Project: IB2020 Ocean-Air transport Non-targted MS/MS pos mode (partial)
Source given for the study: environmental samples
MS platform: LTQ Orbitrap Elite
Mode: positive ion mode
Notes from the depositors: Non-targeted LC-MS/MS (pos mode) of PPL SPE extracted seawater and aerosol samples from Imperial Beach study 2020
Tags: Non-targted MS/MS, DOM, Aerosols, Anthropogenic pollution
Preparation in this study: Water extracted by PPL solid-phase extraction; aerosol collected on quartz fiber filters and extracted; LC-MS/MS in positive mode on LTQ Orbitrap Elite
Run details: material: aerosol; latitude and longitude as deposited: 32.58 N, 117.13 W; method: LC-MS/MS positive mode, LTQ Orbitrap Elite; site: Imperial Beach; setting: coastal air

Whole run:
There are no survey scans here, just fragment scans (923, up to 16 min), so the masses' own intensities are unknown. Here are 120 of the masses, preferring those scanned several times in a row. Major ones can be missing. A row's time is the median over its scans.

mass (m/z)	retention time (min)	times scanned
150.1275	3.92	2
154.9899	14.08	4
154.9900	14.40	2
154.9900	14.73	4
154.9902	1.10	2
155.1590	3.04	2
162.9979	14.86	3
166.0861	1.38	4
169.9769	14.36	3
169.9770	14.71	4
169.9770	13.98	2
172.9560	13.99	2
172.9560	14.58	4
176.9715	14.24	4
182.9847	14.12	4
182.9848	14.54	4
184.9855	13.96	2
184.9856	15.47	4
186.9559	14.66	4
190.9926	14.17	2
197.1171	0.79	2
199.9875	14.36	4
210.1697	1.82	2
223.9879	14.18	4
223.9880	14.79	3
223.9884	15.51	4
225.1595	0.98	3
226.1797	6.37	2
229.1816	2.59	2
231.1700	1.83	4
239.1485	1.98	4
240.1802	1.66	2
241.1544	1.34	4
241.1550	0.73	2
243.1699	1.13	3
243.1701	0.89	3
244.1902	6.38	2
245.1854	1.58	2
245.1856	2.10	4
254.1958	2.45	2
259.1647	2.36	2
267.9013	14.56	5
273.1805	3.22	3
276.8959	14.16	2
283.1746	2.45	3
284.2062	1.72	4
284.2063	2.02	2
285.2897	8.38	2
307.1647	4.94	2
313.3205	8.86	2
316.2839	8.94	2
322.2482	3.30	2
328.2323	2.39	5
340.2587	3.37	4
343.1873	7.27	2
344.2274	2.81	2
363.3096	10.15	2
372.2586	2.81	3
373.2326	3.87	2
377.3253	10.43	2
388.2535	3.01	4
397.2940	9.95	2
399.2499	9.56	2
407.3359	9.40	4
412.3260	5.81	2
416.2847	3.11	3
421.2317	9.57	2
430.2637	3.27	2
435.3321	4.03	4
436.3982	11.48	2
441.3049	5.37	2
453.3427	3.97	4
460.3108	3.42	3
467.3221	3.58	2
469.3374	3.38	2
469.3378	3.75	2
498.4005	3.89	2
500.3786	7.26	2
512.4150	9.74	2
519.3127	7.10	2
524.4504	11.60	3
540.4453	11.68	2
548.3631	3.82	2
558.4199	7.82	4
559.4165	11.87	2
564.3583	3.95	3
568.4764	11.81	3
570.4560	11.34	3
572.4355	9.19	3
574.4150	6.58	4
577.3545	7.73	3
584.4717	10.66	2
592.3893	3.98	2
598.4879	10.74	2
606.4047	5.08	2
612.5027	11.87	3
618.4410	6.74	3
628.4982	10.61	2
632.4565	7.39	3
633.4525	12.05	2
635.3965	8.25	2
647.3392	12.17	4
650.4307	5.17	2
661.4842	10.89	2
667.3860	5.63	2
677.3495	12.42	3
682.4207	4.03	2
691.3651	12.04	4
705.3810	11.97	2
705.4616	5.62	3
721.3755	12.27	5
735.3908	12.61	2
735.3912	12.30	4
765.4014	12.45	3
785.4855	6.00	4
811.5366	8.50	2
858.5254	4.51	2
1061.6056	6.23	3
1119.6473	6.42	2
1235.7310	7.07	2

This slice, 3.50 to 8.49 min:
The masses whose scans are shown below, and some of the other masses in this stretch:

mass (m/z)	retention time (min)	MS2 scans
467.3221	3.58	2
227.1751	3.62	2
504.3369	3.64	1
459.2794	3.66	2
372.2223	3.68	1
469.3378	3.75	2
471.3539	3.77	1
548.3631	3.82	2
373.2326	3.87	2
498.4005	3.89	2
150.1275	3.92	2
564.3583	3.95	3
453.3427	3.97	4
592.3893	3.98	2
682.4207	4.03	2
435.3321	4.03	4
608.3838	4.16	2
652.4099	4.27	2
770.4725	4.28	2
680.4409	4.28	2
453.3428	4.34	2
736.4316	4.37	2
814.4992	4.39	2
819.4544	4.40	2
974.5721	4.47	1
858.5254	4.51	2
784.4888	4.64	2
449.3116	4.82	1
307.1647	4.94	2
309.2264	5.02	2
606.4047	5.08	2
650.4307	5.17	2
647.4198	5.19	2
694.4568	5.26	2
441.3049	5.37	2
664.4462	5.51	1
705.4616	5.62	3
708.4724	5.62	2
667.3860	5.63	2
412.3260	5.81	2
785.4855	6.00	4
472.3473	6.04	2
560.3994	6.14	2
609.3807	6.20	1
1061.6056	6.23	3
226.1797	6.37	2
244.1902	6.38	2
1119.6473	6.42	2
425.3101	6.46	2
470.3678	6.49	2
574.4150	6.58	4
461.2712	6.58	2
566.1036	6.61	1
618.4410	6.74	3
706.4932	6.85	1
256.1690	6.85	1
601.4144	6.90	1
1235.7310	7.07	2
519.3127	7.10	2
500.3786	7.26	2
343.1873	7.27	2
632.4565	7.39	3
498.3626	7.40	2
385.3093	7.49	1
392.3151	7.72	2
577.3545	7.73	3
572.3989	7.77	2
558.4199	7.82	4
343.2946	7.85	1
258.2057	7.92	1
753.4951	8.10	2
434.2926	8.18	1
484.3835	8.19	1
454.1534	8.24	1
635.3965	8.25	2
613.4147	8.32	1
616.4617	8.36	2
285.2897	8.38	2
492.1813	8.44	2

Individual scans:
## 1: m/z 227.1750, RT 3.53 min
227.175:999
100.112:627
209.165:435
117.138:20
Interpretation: Composition C12H23N2O2+; not identified further. Estimated probability 1.00.
Peak formulas, by exact mass:
- m/z 227.175 C12H23N2O2+ (precursor)
- m/z 209.165 C12H21N2O+ (loss of H2O)
- m/z 100.112 C6H14N+ (loss of C6H9NO2)

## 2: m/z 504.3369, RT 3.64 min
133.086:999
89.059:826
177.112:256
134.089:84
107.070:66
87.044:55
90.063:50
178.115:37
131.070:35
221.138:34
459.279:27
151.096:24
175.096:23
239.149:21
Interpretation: [M+NH4]+ of C22H46O11; best candidate, uncertain: CCOCCOCCOCCOCCOCCOCCOCCOCCOCCOCCO. Estimated probability 0.63. Class: Organooxygen compounds.
Peak formulas, by exact mass:
- m/z 177.112 C8H17O4+
- m/z 107.070 C4H11O3+
- m/z 89.059 C4H9O2+
- m/z 87.044 C4H7O2+
Ranked candidates for C22H46O11 [M+NH4]+:
- CCOCCOCCOCCOCCOCCOCCOCCOCCOCCOCCO 63%
- OCCOCCOCCOCCOCCCCOCCOCCOCCOCCOCCO 3%
- none of these 34%

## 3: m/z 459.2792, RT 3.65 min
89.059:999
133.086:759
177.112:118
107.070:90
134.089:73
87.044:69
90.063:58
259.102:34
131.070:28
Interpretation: [M+H]+ of C20H42O11; best candidate, uncertain: decaethylene glycol, OCCOCCOCCOCCOCCOCCOCCOCCOCCOCCO. Estimated probability 0.70. Class: Organooxygen compounds.
Peak formulas, by exact mass:
- m/z 177.112 C8H17O4+
- m/z 107.070 C4H11O3+
- m/z 89.059 C4H9O2+
- m/z 87.044 C4H7O2+
Ranked candidates for C20H42O11 [M+H]+:
- decaethylene glycol, OCCOCCOCCOCCOCCOCCOCCOCCOCCOCCO 70%
- none of these 30%

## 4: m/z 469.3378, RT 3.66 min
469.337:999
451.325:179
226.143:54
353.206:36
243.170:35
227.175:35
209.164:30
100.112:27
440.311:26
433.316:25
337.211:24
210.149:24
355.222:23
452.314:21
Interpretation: Ion C24H45N4O5+, likely [M+H]+ of C24H44N4O5; structure open. Estimated probability 0.89. Class: Lactams.
Peak formulas, by exact mass:
- m/z 469.337 C24H45N4O5+ (precursor)
- m/z 451.325 C24H43N4O4+ (loss of H2O)
- m/z 440.311 C23H42N3O5+ (loss of CH3N)
- m/z 433.316 C24H41N4O3+ (loss of 2 H2O)
- m/z 355.222 C18H31N2O5+ (loss of C6H14N2)
- m/z 353.206 C18H29N2O5+ (loss of C6H16N2)
- m/z 337.211 C18H29N2O4+ (loss of C6H16N2O)
- m/z 243.170 C12H23N2O3+
- m/z 227.175 C12H23N2O2+
- m/z 226.143 C12H20NO3+
- m/z 210.149 C12H20NO2+
- m/z 209.164 C12H21N2O+
- m/z 100.112 C6H14N+
Ranked candidates for C24H44N4O5 [M+H]+:
- O=C1CCCCC(=O)NCCCCCCNC(=O)CC(O)CCC(=O)NCCCCCCN1 (in silico) 9%
- O=C1CCCCC(=O)NCCCCC(O)CNC(=O)CCCCC(=O)NCCCCCCN1 (in silico) 3%
- none of these 88%

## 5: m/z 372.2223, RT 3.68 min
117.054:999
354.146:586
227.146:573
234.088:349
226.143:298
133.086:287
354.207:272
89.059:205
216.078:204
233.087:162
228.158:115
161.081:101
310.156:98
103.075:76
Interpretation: Tentative composition C15H34NO9+.

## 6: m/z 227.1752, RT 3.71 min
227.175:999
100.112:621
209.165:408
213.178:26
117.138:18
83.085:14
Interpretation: Composition C12H23N2O2+; not identified further. Estimated probability 1.00.
Peak formulas, by exact mass:
- m/z 227.175 C12H23N2O2+ (precursor)
- m/z 209.165 C12H21N2O+ (loss of H2O)
- m/z 100.112 C6H14N+ (loss of C6H9NO2)

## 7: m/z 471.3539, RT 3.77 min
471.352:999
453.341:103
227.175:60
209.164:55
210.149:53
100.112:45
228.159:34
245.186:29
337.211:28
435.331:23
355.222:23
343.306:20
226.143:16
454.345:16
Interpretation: [M+H]+ of C24H46N4O5; best candidate, uncertain: NCCCCCCNC(=O)CCCCC(=O)NCCCCCCNC(=O)CCCCC(=O)O. Estimated probability 0.58. Class: Fatty Acyls.
Peak formulas, by exact mass:
- m/z 471.352 C24H47N4O5+ (precursor)
- m/z 453.341 C24H45N4O4+ (loss of H2O)
- m/z 435.331 C24H43N4O3+ (loss of 2 H2O)
- m/z 355.222 C18H31N2O5+ (loss of C6H16N2)
- m/z 343.306 C18H39N4O2+ (loss of C6H8O3)
- m/z 245.186 C12H25N2O3+
- m/z 228.159 C12H22NO3+
- m/z 227.175 C12H23N2O2+
- m/z 226.143 C12H20NO3+
- m/z 210.149 C12H20NO2+
- m/z 209.164 C12H21N2O+
- m/z 100.112 C6H14N+
Ranked candidates for C24H46N4O5 [M+H]+:
- NCCCCCCNC(=O)CCCCC(=O)NCCCCCCNC(=O)CCCCC(=O)O 58%
- none of these 42%

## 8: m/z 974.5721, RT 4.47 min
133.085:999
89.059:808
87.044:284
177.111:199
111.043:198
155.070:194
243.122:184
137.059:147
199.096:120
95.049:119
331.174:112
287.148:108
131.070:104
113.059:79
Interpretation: By mass alone: 155.070 C8H11O3+, 137.059 C8H9O2+, 131.070 C6H11O3+, 113.059 C6H9O2+, 111.043 C6H7O2+, 95.049 C6H7O+, 89.059 C4H9O2+, 87.044 C4H7O2+. Often a marker: 89.059 (polyethylene glycol unit); isomers are possible.

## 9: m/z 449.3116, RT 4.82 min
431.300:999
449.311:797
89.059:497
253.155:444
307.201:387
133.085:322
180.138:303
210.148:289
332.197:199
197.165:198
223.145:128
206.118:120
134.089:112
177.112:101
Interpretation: Ion C24H41N4O4+, likely [M+H]+ of C24H40N4O4; structure open. Estimated probability 0.82.
Peak formulas, by exact mass:
- m/z 449.311 C24H41N4O4+ (precursor)
- m/z 431.300 C24H39N4O3+ (loss of H2O)
- m/z 307.201 C17H27N2O3+ (loss of C7H14N2O)
- m/z 210.148 C12H20NO2+
- m/z 180.138 C11H18NO+

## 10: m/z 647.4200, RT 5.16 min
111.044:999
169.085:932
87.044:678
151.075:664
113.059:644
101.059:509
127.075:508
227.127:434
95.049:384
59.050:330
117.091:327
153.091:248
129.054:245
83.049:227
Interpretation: Ranked ion formulas (unconfirmed): C30H63O14+ 0.80. If right, neutral C30H62O14, [M+H]+. Under C30H63O14+: peaks explained: 227.127 C12H19O4+, 169.085 C9H13O3+, 153.091 C9H13O2+, 151.075 C9H11O2+, 129.054 C6H9O3+, 127.075 C7H11O2+, 117.091 C6H13O2+, 113.059 C6H9O2+, 111.044 C6H7O2+, 101.059 C5H9O2+, 95.049 C6H7O+, 87.044 C4H7O2+, 83.049 C5H7O+, 59.050 C3H7O+.

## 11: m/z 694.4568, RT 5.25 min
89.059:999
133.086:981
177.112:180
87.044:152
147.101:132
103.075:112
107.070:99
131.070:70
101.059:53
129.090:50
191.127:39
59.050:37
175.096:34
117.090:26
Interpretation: Ion C31H68NO15+, likely [M+NH4]+ of C31H64O15; structure open. Estimated probability 0.85. Class: Organooxygen compounds.
Peak formulas, by exact mass:
- m/z 177.112 C8H17O4+
- m/z 147.101 C7H15O3+
- m/z 131.070 C6H11O3+
- m/z 129.090 C7H13O2+
- m/z 107.070 C4H11O3+
- m/z 103.075 C5H11O2+
- m/z 101.059 C5H9O2+
- m/z 89.059 C4H9O2+
- m/z 87.044 C4H7O2+

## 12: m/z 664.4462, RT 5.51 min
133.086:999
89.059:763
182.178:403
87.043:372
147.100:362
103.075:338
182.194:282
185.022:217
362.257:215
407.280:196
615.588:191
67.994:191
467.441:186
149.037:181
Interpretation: Composition C30H66NO14+; not identified further. A better scan would help confirm this.

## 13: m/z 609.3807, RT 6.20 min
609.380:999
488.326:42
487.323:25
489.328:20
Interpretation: Composition C28H58NaO12+; not identified further. Another ion of the same compound would help confirm this.

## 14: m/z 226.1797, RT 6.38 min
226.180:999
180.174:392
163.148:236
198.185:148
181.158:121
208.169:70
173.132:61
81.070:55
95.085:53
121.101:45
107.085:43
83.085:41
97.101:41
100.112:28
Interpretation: Composition C13H24NO2+; not identified further. Estimated probability 1.00.
Peak formulas, by exact mass:
- m/z 226.180 C13H24NO2+ (precursor)
- m/z 208.169 C13H22NO+ (loss of H2O)
- m/z 198.185 C12H24NO+ (loss of CO)
- m/z 181.158 C12H21O+ (loss of CH3NO)
- m/z 180.174 C12H22N+ (loss of CH2O2)
- m/z 173.132 C13H17+ (loss of 2 H2O + NH3)
- m/z 163.148 C12H19+ (loss of CH5NO2)
- m/z 121.101 C9H13+ (loss of C4H11NO2)
- m/z 107.085 C8H11+ (loss of C5H13NO2)
- m/z 100.112 C6H14N+ (loss of C7H10O2)
- m/z 97.101 C7H13+ (loss of C6H11NO2)
- m/z 95.085 C7H11+ (loss of C6H13NO2)
- m/z 83.085 C6H11+ (loss of C7H13NO2)
- m/z 81.070 C6H9+ (loss of C7H15NO2)

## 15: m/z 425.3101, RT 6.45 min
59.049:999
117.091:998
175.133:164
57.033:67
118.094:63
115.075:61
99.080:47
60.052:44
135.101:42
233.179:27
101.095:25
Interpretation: [M+H]+ of PPG (7) (C21H44O8); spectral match. C(C)(COC(C)CO)OCC(C)OCC(C)OCC(C)OCC(C)OCC(C)O. (Organic oxygen compounds > Organooxygen compounds).
Peak formulas, by exact mass:
- m/z 175.133 C9H19O3+
- m/z 117.091 C6H13O2+
- m/z 115.075 C6H11O2+
- m/z 59.049 C3H7O+
- m/z 57.033 C3H5O+

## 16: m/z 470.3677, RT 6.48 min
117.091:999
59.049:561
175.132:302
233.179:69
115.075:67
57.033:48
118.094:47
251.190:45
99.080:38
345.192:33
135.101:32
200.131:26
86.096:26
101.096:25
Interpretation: Ion C23H52NO8+, likely [M+NH4]+ of C23H48O8; structure open. Estimated probability 0.96. Class: Organooxygen compounds.
Peak formulas, by exact mass:
- m/z 175.132 C9H19O3+
- m/z 117.091 C6H13O2+
- m/z 115.075 C6H11O2+
- m/z 59.049 C3H7O+
- m/z 57.033 C3H5O+
Ranked candidates for C23H48O8 [M+NH4]+:
- CCOCC(C)OCC(C)OCC(C)OCC(C)OCC(C)OCC(C)OCC(C)O 19%
- CCOC(C)COC(C)COC(C)COC(C)COC(C)COC(C)COC(C)CO 18%
- none of these 63%

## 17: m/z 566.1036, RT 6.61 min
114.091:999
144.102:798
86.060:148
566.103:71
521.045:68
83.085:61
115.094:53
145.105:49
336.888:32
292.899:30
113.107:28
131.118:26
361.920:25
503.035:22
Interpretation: By mass alone: 144.102 C7H14NO2+, 114.091 C6H12NO+, 86.060 C4H8NO+, 83.085 C6H11+.

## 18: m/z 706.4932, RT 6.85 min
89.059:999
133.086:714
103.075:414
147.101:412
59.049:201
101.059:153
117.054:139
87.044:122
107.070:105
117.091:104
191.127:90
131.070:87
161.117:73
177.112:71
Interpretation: Tentative composition C33H72NO14+. Estimated probability 0.53.
Peak formulas, by exact mass:
- m/z 191.127 C9H19O4+
- m/z 177.112 C8H17O4+
- m/z 161.117 C8H17O3+
- m/z 147.101 C7H15O3+
- m/z 131.070 C6H11O3+
- m/z 117.091 C6H13O2+
- m/z 117.054 C5H9O3+
- m/z 107.070 C4H11O3+
- m/z 103.075 C5H11O2+
- m/z 101.059 C5H9O2+
- m/z 89.059 C4H9O2+
- m/z 87.044 C4H7O2+
- m/z 59.049 C3H7O+
Ranked candidates for C33H68O14 [M+NH4]+:
- CCCCCCOCCOCCOCCOCCOCCOCCOCCOCCOCCOCCOCCOCCOCCOC (in silico) 12%
- none of these 88%

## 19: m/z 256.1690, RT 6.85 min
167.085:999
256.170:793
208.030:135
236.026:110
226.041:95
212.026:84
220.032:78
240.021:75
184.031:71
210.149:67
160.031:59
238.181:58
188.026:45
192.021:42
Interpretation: By mass alone: 167.085 C13H11+. Ranked ion formulas (unconfirmed): C17H22NO+ 0.15.

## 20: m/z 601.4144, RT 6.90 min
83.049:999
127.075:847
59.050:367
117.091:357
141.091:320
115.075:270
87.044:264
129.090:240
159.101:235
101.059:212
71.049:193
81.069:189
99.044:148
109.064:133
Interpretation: Ion C29H61O12+, likely [M+H]+ of C29H60O12; structure open. Estimated probability 0.80.
Peak formulas, by exact mass:
- m/z 159.101 C8H15O3+
- m/z 141.091 C8H13O2+
- m/z 129.090 C7H13O2+
- m/z 127.075 C7H11O2+
- m/z 117.091 C6H13O2+
- m/z 115.075 C6H11O2+
- m/z 109.064 C7H9O+
- m/z 101.059 C5H9O2+
- m/z 99.044 C5H7O2+
- m/z 87.044 C4H7O2+
- m/z 83.049 C5H7O+
- m/z 81.069 C6H9+
- m/z 71.049 C4H7O+
- m/z 59.050 C3H7O+

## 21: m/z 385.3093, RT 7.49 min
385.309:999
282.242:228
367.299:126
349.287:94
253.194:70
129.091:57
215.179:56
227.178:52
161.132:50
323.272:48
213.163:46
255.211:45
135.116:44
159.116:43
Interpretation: Tentative composition C26H41O2+. Estimated probability 0.84.
Peak formulas, by exact mass:
- m/z 385.309 C26H41O2+ (precursor)
- m/z 367.299 C26H39O+ (loss of H2O)
- m/z 349.287 C26H37+ (loss of 2 H2O)
- m/z 323.272 C24H35+ (loss of C2H6O2)
- m/z 255.211 C19H27+ (loss of C7H14O2)
- m/z 253.194 C19H25+ (loss of C7H16O2)
- m/z 227.178 C17H23+ (loss of C9H18O2)
- m/z 215.179 C16H23+ (loss of C10H18O2)
- m/z 213.163 C16H21+ (loss of C10H20O2)
- m/z 161.132 C12H17+
- m/z 159.116 C12H15+
- m/z 135.116 C10H15+
- m/z 129.091 C7H13O2+

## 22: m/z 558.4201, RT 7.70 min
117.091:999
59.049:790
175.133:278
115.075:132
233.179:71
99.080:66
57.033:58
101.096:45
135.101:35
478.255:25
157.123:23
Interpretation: C27H56O10, seen as [M+NH4]+; assigned to PPG (9), CC(O)COC(C)COC(C)COC(C)COC(C)COC(C)COC(C)COC(C)COC(C)CO. Estimated probability 0.95. Class: Organooxygen compounds.
Peak formulas, by exact mass:
- m/z 175.133 C9H19O3+
- m/z 117.091 C6H13O2+
- m/z 115.075 C6H11O2+
- m/z 101.096 C6H13O+
- m/z 99.080 C6H11O+
- m/z 59.049 C3H7O+
- m/z 57.033 C3H5O+
Ranked candidates for C27H56O10 [M+NH4]+:
- PPG (9), CC(O)COC(C)COC(C)COC(C)COC(C)COC(C)COC(C)COC(C)COC(C)CO 95%
- none of these 5%

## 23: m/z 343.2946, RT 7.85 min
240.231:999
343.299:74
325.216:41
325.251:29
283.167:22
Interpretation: Composition C19H39N2O3+; not identified further. Estimated probability 1.00. Class: Carboxylic acids and derivatives.
Peak formulas, by exact mass:
- m/z 240.231 C15H30NO+ (loss of C4H9NO2)

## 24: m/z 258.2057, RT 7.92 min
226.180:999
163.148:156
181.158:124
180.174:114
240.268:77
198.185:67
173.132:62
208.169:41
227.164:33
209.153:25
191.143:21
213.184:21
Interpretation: Ion C14H28NO3+, likely [M+H]+ of C14H27NO3; structure open. Estimated probability 0.97. Class: Fatty Acyls.
Peak formulas, by exact mass:
- m/z 226.180 C13H24NO2+ (loss of CH4O)
- m/z 208.169 C13H22NO+
- m/z 198.185 C12H24NO+ (loss of C2H4O2)
- m/z 181.158 C12H21O+ (loss of C2H7NO2)
- m/z 180.174 C12H22N+ (loss of C2H6O3)
- m/z 173.132 C13H17+
- m/z 163.148 C12H19+
Ranked candidates for C14H27NO3 [M+H]+:
- COC(=O)CCCCCCCCCCCC(N)=O (in silico) 9%
- 14-amino-14-oxotetradecanoic acid, NC(=O)CCCCCCCCCCCCC(=O)O (in silico) 3%
- none of these 88%

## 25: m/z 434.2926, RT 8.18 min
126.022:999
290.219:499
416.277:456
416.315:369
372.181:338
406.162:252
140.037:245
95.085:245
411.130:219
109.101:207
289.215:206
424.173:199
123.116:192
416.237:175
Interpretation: Composition C22H44NO5S+; not identified further.

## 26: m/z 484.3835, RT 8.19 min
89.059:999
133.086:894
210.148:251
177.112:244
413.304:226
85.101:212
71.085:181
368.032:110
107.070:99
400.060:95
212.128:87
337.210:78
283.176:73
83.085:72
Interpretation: Tentative composition C24H54NO8+. Estimated probability 0.75. Class: Organooxygen compounds.
Peak formulas, by exact mass:
- m/z 212.128 C11H18NO3+
- m/z 210.148 C12H20NO2+
- m/z 177.112 C8H17O4+
- m/z 107.070 C4H11O3+
- m/z 89.059 C4H9O2+
- m/z 85.101 C6H13+
- m/z 83.085 C6H11+
- m/z 71.085 C5H11+

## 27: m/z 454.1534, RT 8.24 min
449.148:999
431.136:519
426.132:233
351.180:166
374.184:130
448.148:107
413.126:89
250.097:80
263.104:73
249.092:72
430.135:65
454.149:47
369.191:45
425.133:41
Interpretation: Reads as iron adduct ion (FeC17H35N2O6Cl+). Estimated probability 0.64.

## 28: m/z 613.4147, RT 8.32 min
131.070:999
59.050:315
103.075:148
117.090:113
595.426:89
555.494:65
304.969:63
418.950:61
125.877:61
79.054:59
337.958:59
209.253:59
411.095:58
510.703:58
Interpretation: Ion C30H61O12+, likely [M+H]+ of C30H60O12; structure open. A better scan would help confirm this. Estimated probability 0.87.
Peak formulas, by exact mass:
- m/z 131.070 C6H11O3+
- m/z 117.090 C6H13O2+
- m/z 103.075 C5H11O2+
- m/z 79.054 C6H7+
- m/z 59.050 C3H7O+

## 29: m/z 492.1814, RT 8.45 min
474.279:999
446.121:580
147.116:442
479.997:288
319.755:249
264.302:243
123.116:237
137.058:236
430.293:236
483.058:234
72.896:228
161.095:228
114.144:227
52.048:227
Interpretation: By mass alone: 147.116 C11H15+, 123.116 C9H15+.

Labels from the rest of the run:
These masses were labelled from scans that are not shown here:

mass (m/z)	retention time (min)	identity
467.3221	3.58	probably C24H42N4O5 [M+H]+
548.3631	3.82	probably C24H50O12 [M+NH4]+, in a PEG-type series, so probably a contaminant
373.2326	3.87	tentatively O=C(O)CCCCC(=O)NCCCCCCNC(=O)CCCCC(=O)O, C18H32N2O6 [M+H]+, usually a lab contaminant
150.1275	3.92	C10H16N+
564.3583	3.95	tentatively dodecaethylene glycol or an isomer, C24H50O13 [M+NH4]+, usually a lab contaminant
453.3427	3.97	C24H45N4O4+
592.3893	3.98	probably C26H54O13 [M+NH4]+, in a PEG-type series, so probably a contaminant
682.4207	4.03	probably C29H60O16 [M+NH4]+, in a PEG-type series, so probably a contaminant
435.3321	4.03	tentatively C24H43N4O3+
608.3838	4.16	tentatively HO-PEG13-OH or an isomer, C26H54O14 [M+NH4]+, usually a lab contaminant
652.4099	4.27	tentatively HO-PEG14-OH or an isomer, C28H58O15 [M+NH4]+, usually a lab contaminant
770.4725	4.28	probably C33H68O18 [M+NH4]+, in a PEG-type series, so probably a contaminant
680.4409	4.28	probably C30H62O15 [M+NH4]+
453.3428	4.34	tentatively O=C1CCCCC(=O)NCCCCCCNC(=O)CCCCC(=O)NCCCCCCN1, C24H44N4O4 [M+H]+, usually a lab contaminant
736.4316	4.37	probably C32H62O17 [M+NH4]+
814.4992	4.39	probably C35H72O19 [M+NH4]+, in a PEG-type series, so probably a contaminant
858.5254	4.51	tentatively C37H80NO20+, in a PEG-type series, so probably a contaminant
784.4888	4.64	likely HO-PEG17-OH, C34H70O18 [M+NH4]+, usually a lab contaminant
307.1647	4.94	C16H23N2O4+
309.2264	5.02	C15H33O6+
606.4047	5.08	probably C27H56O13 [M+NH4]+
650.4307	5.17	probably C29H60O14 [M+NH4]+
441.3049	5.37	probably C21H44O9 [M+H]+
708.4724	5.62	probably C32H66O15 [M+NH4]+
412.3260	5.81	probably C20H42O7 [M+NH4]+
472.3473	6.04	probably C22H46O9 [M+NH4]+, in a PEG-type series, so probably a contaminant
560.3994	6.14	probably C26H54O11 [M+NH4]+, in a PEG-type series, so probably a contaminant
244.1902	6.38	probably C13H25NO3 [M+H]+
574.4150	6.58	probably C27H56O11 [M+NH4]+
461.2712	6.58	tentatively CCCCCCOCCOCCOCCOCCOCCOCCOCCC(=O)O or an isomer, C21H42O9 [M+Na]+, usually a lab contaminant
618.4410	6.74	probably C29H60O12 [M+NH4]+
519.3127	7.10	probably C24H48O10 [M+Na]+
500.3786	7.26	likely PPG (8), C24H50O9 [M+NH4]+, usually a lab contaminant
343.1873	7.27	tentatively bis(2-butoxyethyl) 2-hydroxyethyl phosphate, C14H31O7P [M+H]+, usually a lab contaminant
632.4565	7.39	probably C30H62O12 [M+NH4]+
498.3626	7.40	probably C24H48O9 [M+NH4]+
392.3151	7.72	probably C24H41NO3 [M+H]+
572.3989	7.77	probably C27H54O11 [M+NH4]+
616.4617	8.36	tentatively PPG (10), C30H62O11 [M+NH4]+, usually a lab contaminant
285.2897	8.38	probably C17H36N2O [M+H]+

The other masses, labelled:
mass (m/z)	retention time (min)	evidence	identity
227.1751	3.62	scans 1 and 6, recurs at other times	C12H23N2O2+ (perhaps background, or a peak's tail)
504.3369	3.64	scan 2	tentatively CCOCCOCCOCCOCCOCCOCCOCCOCCOCCOCCO, C22H46O11 [M+NH4]+, usually a lab contaminant
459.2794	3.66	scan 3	tentatively decaethylene glycol, C20H42O11 [M+H]+, usually a lab contaminant
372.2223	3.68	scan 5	tentatively C15H34NO9+
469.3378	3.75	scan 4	probably C24H44N4O5 [M+H]+
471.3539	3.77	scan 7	tentatively NCCCCCCNC(=O)CCCCC(=O)NCCCCCCNC(=O)CCCCC(=O)O, C24H46N4O5 [M+H]+, usually a lab contaminant
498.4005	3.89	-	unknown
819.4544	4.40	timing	probably [M+Na]+ of the molecule that gives 814.4992 (C35H72O19), in a PEG-type series, so probably a contaminant
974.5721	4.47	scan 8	unknown
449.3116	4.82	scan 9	probably C24H40N4O4 [M+H]+
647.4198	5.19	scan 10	unknown
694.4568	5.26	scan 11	probably C31H64O15 [M+NH4]+
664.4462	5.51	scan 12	probably C30H66NO14+
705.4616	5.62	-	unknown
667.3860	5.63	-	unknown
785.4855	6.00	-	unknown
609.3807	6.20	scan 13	probably C28H58NaO12+
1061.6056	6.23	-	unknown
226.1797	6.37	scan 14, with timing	probably [M+H-H2O]+ of the molecule that gives 244.1902 (C13H25NO3)
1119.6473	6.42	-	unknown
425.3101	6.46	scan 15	putatively PPG (7), C21H44O8 [M+H]+, usually a lab contaminant
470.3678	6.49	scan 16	probably C23H48O8 [M+NH4]+
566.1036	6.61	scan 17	unknown
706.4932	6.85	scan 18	tentatively C33H72NO14+
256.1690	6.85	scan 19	unknown
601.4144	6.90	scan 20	probably C29H60O12 [M+H]+
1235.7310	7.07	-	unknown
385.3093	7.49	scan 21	tentatively C26H41O2+
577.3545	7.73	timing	probably [M+Na]+ of the molecule that gives 572.3989 (C27H54O11)
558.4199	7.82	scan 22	PPG (9), C27H56O10 [M+NH4]+, usually a lab contaminant
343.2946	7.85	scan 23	C19H39N2O3+
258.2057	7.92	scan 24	probably C14H27NO3 [M+H]+
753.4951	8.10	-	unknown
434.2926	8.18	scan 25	probably C22H44NO5S+
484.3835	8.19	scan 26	tentatively C24H54NO8+
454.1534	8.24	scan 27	probably an iron adduct ion
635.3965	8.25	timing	probably [M+Na]+ of the molecule that gives 613.4147 (C30H60O12)
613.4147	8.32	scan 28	probably C30H60O12 [M+H]+
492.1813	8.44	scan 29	unknown

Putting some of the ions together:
- At 4.39 min, 2 masses probably come from one molecule, C35H72O19, in a PEG-type series, so probably a contaminant: 814.4992 [M+NH4]+ and 819.4544 [M+Na]+.
- At 6.38 min, 2 masses probably come from one molecule, C13H25NO3: 244.1902 [M+H]+ and 226.1797 [M+H-H2O]+.
- At 7.77 min, 2 masses probably come from one molecule, C27H54O11: 572.3989 [M+NH4]+ and 577.3545 [M+Na]+.
- At 8.32 min, 2 masses probably come from one molecule, C30H60O12: 613.4147 [M+H]+ and 635.3965 [M+Na]+.